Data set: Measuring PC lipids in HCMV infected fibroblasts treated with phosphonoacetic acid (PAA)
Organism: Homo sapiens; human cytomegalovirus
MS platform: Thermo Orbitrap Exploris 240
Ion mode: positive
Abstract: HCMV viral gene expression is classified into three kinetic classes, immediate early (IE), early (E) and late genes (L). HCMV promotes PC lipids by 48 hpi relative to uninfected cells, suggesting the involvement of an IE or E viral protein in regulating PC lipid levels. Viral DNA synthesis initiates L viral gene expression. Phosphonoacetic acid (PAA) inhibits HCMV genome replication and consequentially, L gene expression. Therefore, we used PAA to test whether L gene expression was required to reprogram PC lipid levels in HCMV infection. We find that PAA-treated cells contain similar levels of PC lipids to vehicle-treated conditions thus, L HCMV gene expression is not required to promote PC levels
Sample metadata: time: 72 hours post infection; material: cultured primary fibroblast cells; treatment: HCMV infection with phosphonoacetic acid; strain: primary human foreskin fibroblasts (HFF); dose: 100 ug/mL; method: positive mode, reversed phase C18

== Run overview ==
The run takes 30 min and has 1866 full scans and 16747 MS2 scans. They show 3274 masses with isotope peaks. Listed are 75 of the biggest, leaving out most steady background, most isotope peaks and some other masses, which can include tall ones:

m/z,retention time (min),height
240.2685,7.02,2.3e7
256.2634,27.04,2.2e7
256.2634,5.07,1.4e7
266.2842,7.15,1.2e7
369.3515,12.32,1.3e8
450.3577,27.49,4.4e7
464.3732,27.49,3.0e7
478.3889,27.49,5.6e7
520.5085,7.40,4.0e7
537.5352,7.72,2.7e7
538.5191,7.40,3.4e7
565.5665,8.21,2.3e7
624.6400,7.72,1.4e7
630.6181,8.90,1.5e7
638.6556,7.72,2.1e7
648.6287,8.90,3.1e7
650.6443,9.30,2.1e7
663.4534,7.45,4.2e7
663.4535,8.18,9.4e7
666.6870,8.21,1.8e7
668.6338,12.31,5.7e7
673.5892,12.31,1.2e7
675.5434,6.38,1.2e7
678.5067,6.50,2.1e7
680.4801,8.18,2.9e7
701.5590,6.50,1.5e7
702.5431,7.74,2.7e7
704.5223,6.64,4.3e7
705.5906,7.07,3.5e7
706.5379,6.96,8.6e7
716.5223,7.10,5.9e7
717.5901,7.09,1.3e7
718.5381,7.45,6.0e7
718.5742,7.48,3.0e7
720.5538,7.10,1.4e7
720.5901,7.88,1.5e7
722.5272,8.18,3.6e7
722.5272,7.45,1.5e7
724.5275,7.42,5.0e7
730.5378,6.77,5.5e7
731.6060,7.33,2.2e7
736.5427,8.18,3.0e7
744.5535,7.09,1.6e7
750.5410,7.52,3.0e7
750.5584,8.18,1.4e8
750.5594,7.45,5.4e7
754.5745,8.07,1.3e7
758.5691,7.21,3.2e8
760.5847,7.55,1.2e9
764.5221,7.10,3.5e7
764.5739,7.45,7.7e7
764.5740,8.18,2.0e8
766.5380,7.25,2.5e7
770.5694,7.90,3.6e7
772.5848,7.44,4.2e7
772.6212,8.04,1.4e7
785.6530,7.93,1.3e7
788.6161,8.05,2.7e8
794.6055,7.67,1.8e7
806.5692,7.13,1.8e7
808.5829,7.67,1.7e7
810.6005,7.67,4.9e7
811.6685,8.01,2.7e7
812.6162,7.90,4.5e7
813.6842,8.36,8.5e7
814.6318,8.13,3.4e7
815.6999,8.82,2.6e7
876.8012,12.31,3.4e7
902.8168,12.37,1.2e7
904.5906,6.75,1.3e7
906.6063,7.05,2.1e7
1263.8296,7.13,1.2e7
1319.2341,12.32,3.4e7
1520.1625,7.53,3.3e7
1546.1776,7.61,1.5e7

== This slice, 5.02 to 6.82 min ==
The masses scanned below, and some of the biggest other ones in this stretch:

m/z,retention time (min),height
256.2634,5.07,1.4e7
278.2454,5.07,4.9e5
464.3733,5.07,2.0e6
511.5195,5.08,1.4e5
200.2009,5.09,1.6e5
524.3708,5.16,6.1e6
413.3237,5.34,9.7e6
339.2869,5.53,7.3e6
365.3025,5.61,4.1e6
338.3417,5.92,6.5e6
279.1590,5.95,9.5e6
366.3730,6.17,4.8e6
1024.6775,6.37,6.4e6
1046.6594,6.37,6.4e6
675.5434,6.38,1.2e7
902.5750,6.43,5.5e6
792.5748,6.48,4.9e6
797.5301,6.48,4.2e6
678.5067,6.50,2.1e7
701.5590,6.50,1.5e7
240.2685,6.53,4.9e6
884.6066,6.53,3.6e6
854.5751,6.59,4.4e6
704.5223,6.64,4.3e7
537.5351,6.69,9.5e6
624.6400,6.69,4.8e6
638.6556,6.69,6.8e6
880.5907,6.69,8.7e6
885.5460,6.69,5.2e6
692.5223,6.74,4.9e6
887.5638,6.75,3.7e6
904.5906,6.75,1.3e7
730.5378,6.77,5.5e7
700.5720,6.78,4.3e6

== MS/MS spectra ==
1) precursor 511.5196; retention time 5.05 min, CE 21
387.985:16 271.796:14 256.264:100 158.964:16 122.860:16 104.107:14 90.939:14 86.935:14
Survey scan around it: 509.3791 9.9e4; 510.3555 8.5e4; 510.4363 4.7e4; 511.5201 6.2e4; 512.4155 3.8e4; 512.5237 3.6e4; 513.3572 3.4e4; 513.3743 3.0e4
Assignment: Best ion formula, uncertain: C32H67N2O2+.
Assigned peaks:
- 104.107 = C5H14NO+
- 256.264 = C16H34NO+

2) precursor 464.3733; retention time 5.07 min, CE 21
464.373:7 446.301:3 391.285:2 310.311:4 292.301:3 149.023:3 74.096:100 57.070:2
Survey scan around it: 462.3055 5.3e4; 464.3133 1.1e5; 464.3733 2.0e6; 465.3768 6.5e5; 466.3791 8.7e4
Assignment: Best ion formula, uncertain: C28H50NO4+.
Assigned peaks:
- 74.096 = C4H12N+
- 464.373 = C28H50NO4+ precursor

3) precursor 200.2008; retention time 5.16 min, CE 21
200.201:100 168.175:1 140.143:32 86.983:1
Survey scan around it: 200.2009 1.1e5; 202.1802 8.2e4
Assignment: Likely formula C12H25NO ([M+H]+, ion C12H26NO+).
Assigned peaks:
- 140.143 = C9H18N+ (C3H8O lost)
- 200.201 = C12H26NO+ precursor

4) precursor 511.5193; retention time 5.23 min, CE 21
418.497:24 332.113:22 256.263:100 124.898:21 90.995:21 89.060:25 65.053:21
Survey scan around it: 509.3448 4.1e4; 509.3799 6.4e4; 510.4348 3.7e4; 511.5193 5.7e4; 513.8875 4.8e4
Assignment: Best ion formula, uncertain: C32H67N2O2+. This scan alone may not settle the call.
Assigned peaks:
- 256.263 = C16H34NO+

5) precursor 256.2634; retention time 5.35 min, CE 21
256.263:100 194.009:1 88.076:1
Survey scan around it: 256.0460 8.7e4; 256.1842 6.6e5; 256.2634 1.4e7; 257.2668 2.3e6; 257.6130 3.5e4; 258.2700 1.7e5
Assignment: Composition C16H34NO+; not identified further. Possibly formed in the source.

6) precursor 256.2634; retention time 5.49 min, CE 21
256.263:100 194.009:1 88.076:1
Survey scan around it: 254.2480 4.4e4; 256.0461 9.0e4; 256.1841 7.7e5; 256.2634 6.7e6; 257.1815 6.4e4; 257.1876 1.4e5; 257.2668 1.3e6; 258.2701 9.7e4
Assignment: Best ion formula, uncertain: C16H34NO+. Possibly formed in the source.

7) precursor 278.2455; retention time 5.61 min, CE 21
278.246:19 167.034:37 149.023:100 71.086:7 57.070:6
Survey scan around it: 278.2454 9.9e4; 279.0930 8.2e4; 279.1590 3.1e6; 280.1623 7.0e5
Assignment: This mass peaks at the same time as that of scan 5, and the two masses fit one molecule, C16H33NO, as [M+H]+ there and [M+Na]+ here. From this scan alone: No confident match or formula.

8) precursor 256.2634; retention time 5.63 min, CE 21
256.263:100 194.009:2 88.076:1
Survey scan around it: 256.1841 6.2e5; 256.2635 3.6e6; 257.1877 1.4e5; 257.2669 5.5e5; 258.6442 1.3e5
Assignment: Composition C16H34NO+; not identified further. Possibly formed in the source.

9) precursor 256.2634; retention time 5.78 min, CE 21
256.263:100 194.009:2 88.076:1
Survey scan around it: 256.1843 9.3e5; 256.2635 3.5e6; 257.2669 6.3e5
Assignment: Composition C16H34NO+; not identified further. Possibly formed in the source.

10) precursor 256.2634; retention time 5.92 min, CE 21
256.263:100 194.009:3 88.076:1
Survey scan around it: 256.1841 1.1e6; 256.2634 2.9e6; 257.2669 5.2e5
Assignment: Composition C16H34NO+; not identified further. Possibly formed in the source.

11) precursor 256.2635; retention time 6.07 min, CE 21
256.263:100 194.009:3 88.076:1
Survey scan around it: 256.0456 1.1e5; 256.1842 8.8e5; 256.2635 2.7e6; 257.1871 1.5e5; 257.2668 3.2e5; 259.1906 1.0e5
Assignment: Composition C16H34NO+; not identified further. This scan alone may not settle the call.

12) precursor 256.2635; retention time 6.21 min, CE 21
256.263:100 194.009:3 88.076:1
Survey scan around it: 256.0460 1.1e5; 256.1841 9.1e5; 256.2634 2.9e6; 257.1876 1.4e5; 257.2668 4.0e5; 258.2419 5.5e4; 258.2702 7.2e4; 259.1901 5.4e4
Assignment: Composition C16H34NO+; not identified further. This scan alone may not settle the call.

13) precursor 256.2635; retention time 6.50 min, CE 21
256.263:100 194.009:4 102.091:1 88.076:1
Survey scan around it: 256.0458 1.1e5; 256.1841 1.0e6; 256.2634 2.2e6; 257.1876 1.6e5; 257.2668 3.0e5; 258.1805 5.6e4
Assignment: Composition C16H34NO+; not identified further. Possibly formed in the source.

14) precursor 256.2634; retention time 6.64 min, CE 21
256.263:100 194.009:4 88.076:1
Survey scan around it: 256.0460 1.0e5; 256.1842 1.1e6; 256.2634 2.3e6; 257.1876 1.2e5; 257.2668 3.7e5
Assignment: Composition C16H34NO+; not identified further. This scan alone may not settle the call.

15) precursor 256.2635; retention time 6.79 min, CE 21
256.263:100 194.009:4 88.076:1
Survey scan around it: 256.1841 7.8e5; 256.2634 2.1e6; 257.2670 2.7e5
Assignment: Composition C16H34NO+; not identified further. This scan alone may not settle the call.

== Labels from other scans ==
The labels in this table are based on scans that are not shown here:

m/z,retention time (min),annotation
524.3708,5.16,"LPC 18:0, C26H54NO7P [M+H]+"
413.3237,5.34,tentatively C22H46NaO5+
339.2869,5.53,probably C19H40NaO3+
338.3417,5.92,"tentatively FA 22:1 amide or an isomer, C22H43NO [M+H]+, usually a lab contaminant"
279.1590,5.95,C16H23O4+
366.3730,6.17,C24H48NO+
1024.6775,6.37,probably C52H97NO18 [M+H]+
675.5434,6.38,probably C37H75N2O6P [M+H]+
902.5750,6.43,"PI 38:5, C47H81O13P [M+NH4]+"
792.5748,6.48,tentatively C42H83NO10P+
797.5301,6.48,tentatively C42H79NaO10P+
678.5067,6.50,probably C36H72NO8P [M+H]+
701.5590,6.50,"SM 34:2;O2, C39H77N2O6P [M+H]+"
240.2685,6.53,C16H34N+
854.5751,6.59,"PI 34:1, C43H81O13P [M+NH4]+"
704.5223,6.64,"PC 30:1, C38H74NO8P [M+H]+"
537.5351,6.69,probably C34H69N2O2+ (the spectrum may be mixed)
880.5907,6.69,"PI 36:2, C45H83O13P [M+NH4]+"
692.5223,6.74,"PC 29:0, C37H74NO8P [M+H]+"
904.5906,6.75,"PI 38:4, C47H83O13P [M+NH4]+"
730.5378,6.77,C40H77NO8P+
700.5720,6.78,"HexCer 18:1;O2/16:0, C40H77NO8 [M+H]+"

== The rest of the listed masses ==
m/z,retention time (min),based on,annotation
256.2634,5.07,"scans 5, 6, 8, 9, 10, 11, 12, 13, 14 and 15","probably C16H34NO+, which with 278.2454 and 511.5195 fits [M+H]+ of C16H33NO"
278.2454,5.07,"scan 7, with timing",probably [M+Na]+ of the molecule that gives 256.2634 (C16H33NO)
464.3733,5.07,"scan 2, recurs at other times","tentatively C28H50NO4+ (perhaps background, or a peak's tail)"
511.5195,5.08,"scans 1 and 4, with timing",probably [2M+H]+ of the molecule that gives 256.2634 (C16H33NO)
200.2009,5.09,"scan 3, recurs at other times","probably C12H25NO [M+H]+ (perhaps background, or a peak's tail)"
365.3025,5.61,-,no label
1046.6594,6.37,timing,probably [M+Na]+ of the molecule that gives 1024.6775 (C52H97NO18)
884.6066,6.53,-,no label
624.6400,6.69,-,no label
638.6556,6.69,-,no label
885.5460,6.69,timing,probably [M+Na]+ of the molecule that gives 880.5907 (PI 36:2)
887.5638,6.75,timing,probably [M+H]+ of the molecule that gives 904.5906 (PI 38:4)

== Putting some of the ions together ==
- At 5.07 min, 3 masses probably come from one molecule, C16H33NO: 256.2634 [M+H]+, 278.2454 [M+Na]+ and 511.5195 [2M+H]+.
- At 6.37 min, 2 masses probably come from one molecule, C52H97NO18: 1024.6775 [M+H]+ and 1046.6594 [M+Na]+.
- At 6.69 min, 2 masses probably come from one molecule, PI 36:2 (C45H83O13P): 880.5907 [M+NH4]+ and 885.5460 [M+Na]+.
- At 6.75 min, 2 masses probably come from one molecule, PI 38:4 (C47H83O13P): 904.5906 [M+NH4]+ and 887.5638 [M+H]+.